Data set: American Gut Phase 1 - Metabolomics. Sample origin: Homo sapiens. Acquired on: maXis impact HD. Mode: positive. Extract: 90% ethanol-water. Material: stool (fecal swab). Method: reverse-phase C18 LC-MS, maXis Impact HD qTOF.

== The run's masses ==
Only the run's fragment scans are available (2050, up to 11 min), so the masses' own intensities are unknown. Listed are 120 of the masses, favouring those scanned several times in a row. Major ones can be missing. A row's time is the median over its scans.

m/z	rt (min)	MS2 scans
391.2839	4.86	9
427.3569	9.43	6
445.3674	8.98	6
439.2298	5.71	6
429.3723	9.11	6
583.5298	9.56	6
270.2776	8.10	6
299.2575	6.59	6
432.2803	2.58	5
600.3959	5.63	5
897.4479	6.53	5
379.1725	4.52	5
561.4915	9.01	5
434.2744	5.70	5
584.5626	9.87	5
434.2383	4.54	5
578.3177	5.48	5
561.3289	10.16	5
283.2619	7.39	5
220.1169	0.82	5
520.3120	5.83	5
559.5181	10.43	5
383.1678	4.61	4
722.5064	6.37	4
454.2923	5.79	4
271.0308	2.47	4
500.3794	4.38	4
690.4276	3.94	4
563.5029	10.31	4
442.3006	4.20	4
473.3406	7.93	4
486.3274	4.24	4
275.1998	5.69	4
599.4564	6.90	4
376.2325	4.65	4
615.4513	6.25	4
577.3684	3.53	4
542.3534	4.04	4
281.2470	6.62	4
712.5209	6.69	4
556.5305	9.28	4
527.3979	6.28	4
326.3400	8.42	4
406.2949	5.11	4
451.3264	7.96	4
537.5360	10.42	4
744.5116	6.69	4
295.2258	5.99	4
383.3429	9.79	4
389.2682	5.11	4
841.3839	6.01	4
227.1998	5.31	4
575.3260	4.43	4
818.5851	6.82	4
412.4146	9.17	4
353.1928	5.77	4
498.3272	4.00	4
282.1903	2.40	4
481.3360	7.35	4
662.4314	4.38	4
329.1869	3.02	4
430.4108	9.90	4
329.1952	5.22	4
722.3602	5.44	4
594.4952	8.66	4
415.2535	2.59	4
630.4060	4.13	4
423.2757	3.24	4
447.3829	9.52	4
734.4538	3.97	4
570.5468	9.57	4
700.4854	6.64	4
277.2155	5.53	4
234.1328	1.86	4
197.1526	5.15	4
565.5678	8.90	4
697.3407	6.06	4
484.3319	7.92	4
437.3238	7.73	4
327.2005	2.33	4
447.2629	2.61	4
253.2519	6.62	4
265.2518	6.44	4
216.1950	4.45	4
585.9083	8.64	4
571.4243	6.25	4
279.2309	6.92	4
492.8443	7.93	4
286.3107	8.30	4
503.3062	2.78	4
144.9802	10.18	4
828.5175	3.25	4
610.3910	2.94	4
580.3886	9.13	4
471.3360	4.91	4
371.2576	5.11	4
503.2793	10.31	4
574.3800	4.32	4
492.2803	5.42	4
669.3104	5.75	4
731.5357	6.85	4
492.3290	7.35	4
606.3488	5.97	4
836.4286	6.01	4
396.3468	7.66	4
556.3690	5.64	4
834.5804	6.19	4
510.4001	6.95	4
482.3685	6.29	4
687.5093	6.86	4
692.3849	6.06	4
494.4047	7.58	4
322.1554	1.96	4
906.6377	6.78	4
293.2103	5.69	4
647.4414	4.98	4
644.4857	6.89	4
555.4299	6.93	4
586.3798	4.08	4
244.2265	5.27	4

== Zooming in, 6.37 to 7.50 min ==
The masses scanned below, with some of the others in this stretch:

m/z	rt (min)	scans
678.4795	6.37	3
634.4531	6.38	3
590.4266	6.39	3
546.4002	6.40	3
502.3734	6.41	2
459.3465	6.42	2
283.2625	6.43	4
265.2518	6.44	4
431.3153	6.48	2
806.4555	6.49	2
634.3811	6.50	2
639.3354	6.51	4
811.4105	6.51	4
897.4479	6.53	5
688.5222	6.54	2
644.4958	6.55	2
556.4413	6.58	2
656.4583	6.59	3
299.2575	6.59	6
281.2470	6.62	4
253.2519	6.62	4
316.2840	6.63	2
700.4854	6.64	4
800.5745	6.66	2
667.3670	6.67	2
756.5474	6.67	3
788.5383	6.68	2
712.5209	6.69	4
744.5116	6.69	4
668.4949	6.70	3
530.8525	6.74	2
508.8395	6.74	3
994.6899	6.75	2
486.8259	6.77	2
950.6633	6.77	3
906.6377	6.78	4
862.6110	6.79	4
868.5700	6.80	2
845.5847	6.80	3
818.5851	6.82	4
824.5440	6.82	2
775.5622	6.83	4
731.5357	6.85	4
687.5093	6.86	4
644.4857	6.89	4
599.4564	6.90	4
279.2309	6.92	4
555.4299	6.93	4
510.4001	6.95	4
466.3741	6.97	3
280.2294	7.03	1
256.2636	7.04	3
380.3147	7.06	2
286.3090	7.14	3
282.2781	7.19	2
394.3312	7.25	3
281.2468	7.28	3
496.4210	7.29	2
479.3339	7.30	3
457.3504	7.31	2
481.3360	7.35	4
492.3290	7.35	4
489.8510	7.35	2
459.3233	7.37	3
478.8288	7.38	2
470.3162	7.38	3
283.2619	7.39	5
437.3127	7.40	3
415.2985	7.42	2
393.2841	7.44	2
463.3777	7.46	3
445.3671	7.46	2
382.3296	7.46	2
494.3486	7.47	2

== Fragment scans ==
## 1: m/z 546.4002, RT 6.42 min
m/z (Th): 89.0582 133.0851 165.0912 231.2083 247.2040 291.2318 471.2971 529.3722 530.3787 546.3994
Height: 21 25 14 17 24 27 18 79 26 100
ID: Ion C29H56NO8+, likely [M+NH4]+ of C29H52O8; structure open.
Possible structures for C29H52O8 [M+NH4]+ (probability): CCCCCCC(C)(C)c1ccc(OCCOCCOCCOCCOCCOCCOCCO)cc1: 21%; CCCCCCCCCc1ccc(OCCOCCOCCOCCOCCOCCOCCO)cc1: 12%; not listed: 67%
Peak formulas, by exact mass: m/z 546.3994 precursor; m/z 529.3722 C29H53O8+ loss of NH3; m/z 247.2040 C17H27O+; m/z 231.2083 C17H27+

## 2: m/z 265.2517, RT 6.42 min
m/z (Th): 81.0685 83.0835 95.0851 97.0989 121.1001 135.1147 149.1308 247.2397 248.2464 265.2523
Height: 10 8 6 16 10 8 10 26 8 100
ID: Ion formula C18H33O+; adduct and structure open.
Peak formulas, by exact mass: m/z 265.2523 precursor; m/z 247.2397 C18H31+ loss of H2O; m/z 149.1308 C11H17+; m/z 135.1147 C10H15+; m/z 121.1001 C9H13+; m/z 95.0851 C7H11+; m/z 81.0685 C6H9+

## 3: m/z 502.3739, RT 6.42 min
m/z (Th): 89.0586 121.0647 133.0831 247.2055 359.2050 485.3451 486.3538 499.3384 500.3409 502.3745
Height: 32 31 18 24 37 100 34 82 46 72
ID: Mass differences fit NH3 to 485.3451. Small ions: 121.0647 C8H9O+, 89.0586 C4H9O2+. Formula: undetermined. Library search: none.

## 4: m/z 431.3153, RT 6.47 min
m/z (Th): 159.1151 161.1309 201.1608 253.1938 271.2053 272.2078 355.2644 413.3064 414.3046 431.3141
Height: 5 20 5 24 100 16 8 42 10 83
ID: Ion C27H43O4+, likely [M+H]+ of C27H42O4; structure open.

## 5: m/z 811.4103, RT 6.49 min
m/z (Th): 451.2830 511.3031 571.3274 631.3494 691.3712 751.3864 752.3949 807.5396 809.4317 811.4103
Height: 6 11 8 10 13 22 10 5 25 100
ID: Tentative composition C41H63O16+. A better scan would help confirm this.
Possible structures for C41H62O16 [M+H]+ (probability): CCOCC1C2(C)CCC3C(C)(C(OC(C)=O)C(OC(C)=O)C4(C)C3(O)CC(C)C3OC34C(=O)OC)C2C(OC(C)=O)C(OC(C)=O)C1(COC)C(C)OC(C)=O: 5%; CCOCC1(C(C)OC(C)=O)C(OC(C)=O)C(OC(C)=O)C2C(C)(CCC3C2(C)C(OC(C)=O)C(OC(C)=O)C2(C)C3(O)CC(C)C3OC32C(=O)OC)C1COC: 5%; not listed: 90%
Peak formulas, by exact mass: m/z 811.4103 precursor; m/z 752.3949 C39H60O14+•; m/z 751.3864 C39H59O14+ loss of C2H4O2; m/z 631.3494 C28H55O15+; m/z 571.3274 C26H51O13+; m/z 511.3031 C31H43O6+; m/z 451.2830 C29H39O4+

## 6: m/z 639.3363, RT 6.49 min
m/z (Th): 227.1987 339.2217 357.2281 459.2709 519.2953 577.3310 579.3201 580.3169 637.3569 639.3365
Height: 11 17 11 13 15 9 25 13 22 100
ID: Mass differences fit C6H12O6 to 459.2709. Formula: undetermined. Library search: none.

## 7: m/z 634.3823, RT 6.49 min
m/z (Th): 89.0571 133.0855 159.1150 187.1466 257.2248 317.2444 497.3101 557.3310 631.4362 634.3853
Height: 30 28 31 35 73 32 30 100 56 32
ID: Tentative composition C31H56NO12+. This ion alone may not settle the call.
Peak formulas, by exact mass: m/z 557.3310 C29H49O10+ loss of C2H7NO2; m/z 317.2444 C21H33O2+; m/z 257.2248 C19H29+; m/z 187.1466 C14H19+; m/z 159.1150 C12H15+; m/z 133.0855 C6H13O3+

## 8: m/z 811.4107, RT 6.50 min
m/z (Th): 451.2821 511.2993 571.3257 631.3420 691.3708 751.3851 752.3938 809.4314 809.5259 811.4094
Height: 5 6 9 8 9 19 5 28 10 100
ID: Mass differences fit C2H4O2 to 751.3851, C6H12O6 to 631.3420. Formula: undetermined. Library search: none.

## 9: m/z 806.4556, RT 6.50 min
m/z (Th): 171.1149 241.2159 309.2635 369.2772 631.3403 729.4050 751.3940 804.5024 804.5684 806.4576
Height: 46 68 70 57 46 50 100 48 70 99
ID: Tentative composition C39H68NO16+. A better scan would help confirm this.
Peak formulas, by exact mass: m/z 751.3940 C35H61NO16+•; m/z 369.2772 C25H37O2+; m/z 241.2159 C15H29O2+; m/z 171.1149 C13H15+

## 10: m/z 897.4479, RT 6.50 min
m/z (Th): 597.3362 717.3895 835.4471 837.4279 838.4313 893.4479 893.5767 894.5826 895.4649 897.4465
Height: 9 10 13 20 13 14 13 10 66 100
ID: Formula: undetermined. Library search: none.

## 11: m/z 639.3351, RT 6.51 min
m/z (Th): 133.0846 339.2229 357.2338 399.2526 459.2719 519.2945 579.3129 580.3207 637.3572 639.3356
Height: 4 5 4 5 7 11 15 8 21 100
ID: Mass differences fit C2H4O2 to 579.3129, C6H12O6 to 459.2719. Formula: undetermined. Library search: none.

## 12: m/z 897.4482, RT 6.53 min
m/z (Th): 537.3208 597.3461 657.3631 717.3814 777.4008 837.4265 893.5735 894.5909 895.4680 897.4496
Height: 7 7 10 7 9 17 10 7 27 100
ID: Mass differences fit C2H4O2 to 837.4265, C6H12O6 to 717.3814. Formula: undetermined. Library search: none.

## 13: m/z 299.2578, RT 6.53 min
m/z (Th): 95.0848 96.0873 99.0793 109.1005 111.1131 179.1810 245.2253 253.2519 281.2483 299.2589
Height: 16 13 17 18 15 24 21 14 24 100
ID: Mass differences fit CH2O2 to 253.2519, 3 H2O to 245.2253. Small ions: 109.1005 C8H13+, 95.0848 C7H11+. Formula: undetermined. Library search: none.

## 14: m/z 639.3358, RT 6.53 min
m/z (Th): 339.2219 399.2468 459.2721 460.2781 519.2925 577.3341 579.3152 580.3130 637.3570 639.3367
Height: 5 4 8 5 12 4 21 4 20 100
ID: Mass differences fit C6H12O6 to 459.2721. Formula: undetermined. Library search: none.

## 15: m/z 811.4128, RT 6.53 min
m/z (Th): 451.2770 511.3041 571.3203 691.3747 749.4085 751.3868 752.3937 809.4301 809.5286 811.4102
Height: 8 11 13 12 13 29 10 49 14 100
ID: Tentative composition C41H63O16+. A better scan would help confirm this.
Peak formulas, by exact mass: m/z 811.4102 precursor; m/z 752.3937 C39H60O14+•; m/z 751.3868 C39H59O14+ loss of C2H4O2; m/z 749.4085 C40H61O13+ loss of CH2O3; m/z 571.3203 C33H47O8+

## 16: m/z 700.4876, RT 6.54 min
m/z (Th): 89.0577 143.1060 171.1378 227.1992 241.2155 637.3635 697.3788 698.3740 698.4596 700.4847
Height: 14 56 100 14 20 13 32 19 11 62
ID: Small ions: 143.1060 C8H15O2+. Formula: undetermined. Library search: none.

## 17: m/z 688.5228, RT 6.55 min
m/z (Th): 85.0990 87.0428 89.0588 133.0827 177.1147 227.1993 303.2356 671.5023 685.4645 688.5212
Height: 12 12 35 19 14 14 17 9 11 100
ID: Small ions: 89.0588 C4H9O2+, 87.0428 C4H7O2+. Formula: undetermined. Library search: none.

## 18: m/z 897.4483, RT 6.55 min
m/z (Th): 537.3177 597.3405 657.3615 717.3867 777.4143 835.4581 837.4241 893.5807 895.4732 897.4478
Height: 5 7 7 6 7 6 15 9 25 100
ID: Mass differences fit C2H4O2 to 837.4241. Formula: undetermined. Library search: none.

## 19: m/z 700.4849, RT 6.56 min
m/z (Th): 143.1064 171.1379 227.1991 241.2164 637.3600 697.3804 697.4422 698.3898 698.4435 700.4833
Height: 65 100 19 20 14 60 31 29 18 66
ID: Tentative composition C34H70NO13+.

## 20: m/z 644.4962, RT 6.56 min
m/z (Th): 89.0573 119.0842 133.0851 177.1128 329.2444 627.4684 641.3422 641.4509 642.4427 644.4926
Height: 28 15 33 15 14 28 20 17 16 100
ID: Ion formula C32H70NO11+; adduct and structure open. A better scan would help confirm this.

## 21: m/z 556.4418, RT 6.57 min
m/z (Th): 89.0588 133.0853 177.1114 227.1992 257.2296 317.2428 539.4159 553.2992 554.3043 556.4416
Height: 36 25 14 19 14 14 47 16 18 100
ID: Tentative composition C28H62NO9+.

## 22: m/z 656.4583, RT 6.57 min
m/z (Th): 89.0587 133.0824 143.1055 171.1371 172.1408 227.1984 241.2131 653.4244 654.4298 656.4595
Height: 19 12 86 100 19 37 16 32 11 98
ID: Small ions: 171.1371 C10H19O2+, 89.0587 C4H9O2+. Formula: undetermined. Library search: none.

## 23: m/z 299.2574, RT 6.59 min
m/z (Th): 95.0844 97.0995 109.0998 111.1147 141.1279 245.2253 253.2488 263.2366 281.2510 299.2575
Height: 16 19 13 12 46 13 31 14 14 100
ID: Ion formula C18H35O3+; adduct and structure open. A better scan would help confirm this.

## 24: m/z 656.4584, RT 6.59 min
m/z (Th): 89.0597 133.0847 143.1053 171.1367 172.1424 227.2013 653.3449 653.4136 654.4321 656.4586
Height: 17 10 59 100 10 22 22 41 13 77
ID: Small ions: 89.0597 C4H9O2+. Formula: undetermined. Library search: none.

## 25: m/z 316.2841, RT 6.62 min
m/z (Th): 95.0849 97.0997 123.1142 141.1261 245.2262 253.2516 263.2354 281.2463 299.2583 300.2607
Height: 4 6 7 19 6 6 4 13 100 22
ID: Tentative composition C18H38NO3+. This ion alone may not settle the call.

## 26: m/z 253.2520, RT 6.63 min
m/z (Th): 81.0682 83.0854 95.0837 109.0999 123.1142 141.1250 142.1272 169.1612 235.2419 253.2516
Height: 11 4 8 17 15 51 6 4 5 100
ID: Ion formula C17H33O+; adduct and structure open. A better scan would help confirm this.

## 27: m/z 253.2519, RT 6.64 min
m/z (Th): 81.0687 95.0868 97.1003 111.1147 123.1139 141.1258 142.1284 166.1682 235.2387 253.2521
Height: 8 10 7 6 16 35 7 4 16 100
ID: Tentative composition C17H33O+. A better scan would help confirm this.
Peak formulas, by exact mass: m/z 253.2521 precursor; m/z 235.2387 C17H31+ loss of H2O; m/z 141.1258 C9H17O+; m/z 97.1003 C7H13+; m/z 81.0687 C6H9+

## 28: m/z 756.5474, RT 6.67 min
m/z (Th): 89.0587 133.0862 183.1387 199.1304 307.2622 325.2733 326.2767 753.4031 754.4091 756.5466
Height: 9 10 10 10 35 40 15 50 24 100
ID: Tentative composition C38H78NO13+.
Peak formulas, by exact mass: m/z 756.5466 precursor; m/z 307.2622 C20H35O2+; m/z 199.1304 C11H19O3+; m/z 89.0587 C4H9O2+

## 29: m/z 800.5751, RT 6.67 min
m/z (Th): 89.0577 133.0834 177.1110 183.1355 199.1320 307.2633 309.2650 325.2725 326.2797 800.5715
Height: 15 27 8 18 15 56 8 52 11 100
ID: Tentative composition C48H79O9+. The selected precursor is its M+1 isotope peak.

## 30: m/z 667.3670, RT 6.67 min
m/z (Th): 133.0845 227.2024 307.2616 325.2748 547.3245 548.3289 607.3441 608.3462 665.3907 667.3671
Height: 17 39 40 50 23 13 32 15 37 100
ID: Mass differences fit C2H4O2 to 607.3441. Formula: undetermined. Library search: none.

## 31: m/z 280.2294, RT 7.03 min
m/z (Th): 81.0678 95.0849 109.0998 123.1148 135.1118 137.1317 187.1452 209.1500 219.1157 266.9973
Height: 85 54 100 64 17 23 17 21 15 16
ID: Formula: undetermined. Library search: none.

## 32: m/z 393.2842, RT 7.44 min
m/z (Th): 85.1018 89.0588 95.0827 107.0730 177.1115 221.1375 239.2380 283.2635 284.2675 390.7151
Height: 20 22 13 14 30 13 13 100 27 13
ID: Small ions: 89.0588 C4H9O2+. Formula: undetermined. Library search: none.

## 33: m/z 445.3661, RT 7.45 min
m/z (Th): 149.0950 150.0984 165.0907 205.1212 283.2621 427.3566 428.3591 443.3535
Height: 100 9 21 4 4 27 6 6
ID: Ion C29H49O3+, likely [M+H]+ of C29H48O3; structure open.
Peak formulas, by exact mass: m/z 165.0907 C10H13O2+; m/z 149.0950 C10H13O+

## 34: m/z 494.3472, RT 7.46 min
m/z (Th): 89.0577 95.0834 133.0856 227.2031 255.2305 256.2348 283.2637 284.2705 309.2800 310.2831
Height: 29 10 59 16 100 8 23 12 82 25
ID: Tentative composition C28H48NO6+.

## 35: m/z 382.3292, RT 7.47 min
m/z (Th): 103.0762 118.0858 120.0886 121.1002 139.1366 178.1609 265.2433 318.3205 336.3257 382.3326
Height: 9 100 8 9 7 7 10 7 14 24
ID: A weak lead: FA 18:1 amide of valine, C23H43NO3, [M+H]+.
Peak formulas, by exact mass: m/z 382.3326 precursor; m/z 121.1002 C9H13+; m/z 118.0858 C5H12NO2+

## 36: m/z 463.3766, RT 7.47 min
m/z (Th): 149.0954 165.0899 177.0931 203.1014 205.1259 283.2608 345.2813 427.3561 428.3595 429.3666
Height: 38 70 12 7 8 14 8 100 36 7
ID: Tentatively Cc1c(C)c2c(c(C)c1O)CCC(C)(CCCC(C)CCCC(C)(O)CCCC(C)(C)O)O2 or a related isomer (C29H50O4, [M+H]+).
Possible structures for C29H50O4 [M+H]+ (probability): Cc1c(C)c2c(c(C)c1O)CCC(C)(CCCC(C)CCCC(C)(O)CCCC(C)(C)O)O2: 37%; CC1=C(C)C(=O)C(CCC(C)(O)CCCC(C)CCCC(C)CCCC(C)(C)O)=C(C)C1=O: 10%; Cc1c(C)c2c(c(C)c1O)CCC(C)(CCCC(C)CC(O)CC(C)CCCC(C)(C)O)O2: 9%; Cc1c(C)c2c(c(C)c1O)CC(O)C(C)(CCCC(C)CCCC(C)CCCC(C)CO)O2 (in silico): 4%; not listed: 40%
Peak formulas, by exact mass: m/z 427.3561 C29H47O2+ loss of 2 H2O; m/z 283.2608 C18H35O2+; m/z 165.0899 C10H13O2+; m/z 149.0954 C10H13O+

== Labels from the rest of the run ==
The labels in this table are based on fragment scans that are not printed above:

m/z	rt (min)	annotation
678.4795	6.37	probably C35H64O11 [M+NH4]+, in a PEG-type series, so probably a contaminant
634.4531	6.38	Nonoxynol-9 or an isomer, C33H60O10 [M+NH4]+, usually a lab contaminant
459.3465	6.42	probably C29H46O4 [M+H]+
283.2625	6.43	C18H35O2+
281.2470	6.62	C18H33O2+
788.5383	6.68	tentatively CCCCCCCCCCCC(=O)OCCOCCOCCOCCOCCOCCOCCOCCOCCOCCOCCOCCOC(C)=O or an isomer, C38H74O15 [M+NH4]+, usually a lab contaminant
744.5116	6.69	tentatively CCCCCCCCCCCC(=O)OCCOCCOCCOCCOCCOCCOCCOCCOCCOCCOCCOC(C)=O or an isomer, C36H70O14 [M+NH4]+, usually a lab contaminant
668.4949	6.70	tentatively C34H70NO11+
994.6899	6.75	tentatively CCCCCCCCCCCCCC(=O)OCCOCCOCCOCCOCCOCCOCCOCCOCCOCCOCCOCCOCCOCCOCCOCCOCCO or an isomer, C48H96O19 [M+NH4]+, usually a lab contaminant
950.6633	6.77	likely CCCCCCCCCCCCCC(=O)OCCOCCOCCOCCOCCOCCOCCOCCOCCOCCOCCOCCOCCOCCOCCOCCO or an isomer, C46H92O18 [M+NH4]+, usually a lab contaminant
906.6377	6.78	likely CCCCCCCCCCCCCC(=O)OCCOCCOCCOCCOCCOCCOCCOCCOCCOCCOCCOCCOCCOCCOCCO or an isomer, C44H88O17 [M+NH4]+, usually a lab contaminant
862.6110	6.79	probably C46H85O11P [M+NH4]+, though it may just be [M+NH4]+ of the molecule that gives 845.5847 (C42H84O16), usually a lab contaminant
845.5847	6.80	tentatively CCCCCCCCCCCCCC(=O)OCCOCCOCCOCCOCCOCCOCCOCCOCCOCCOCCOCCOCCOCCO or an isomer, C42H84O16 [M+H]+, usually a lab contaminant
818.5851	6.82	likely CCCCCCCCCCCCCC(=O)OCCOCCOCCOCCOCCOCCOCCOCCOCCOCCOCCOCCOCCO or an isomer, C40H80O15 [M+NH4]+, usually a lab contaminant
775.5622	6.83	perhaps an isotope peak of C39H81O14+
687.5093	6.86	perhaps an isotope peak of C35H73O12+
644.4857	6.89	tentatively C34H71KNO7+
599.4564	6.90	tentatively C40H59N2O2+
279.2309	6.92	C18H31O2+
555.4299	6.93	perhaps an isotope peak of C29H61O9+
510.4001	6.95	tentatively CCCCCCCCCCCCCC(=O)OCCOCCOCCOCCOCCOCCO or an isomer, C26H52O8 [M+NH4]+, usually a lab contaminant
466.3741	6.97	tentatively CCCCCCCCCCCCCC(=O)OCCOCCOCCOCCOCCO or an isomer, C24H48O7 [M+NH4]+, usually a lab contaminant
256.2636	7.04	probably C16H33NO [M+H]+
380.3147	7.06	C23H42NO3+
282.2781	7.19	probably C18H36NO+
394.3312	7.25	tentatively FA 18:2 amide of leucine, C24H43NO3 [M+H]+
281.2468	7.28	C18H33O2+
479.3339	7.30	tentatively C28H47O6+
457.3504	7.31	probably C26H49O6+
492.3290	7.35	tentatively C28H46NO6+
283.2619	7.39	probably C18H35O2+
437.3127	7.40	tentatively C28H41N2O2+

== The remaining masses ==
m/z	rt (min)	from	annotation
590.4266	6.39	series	likely an ethoxylated polymer, in a series with steps of C2H4O
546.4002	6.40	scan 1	probably C29H52O8 [M+NH4]+, in a PEG-type series, so probably a contaminant
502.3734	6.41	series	likely an ethoxylated polymer, in a series with steps of C2H4O
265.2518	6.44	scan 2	C18H33O+
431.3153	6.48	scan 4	probably C27H42O4 [M+H]+
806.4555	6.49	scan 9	tentatively C39H68NO16+
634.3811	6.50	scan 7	tentatively C31H56NO12+
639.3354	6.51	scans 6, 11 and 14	unknown
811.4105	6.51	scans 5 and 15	tentatively C41H63O16+
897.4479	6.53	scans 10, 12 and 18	unknown
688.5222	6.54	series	likely an ethoxylated polymer, in a series with steps of C2H4O
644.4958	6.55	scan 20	probably C32H70NO11+, in a PEG-type series, so probably a contaminant
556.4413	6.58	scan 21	tentatively C28H62NO9+, in a PEG-type series, so probably a contaminant
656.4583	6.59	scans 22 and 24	unknown
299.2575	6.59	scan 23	probably C18H35O3+
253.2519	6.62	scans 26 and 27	probably C17H33O+
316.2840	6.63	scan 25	tentatively C18H38NO3+
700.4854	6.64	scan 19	tentatively C34H70NO13+
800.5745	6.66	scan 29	perhaps an isotope peak of C48H79O9+
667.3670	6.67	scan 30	unknown
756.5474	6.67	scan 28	tentatively C38H78NO13+
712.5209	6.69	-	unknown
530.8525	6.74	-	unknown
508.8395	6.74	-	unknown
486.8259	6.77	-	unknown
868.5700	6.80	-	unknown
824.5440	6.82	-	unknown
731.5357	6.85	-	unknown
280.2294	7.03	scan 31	unknown
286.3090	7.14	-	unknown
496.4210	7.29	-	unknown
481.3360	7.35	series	likely an ethoxylated polymer, in a series with steps of C2H4O
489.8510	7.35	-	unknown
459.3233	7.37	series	likely an ethoxylated polymer, in a series with steps of C2H4O
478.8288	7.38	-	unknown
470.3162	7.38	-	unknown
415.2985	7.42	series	likely an ethoxylated polymer, in a series with steps of C2H4O
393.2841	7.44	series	likely an ethoxylated polymer, in a series with steps of C2H4O
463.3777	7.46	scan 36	tentatively Cc1c(C)c2c(c(C)c1O)CCC(C)(CCCC(C)CCCC(C)(O)CCCC(C)(C)O)O2 or an isomer, C29H50O4 [M+H]+
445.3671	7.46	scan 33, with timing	probably [M+H-H2O]+ of the molecule that gives 463.3777 (C29H50O4)
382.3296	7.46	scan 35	tentatively FA 18:1 amide of valine, C23H43NO3 [M+H]+
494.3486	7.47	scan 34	tentatively C28H48NO6+

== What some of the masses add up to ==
- At 7.46 min, 2 masses probably come from one molecule, tentatively Cc1c(C)c2c(c(C)c1O)CCC(C)(CCCC(C)CCCC(C)(O)CCCC(C)(C)O)O2 or an isomer (C29H50O4): 463.3777 [M+H]+ and 445.3671 [M+H-H2O]+.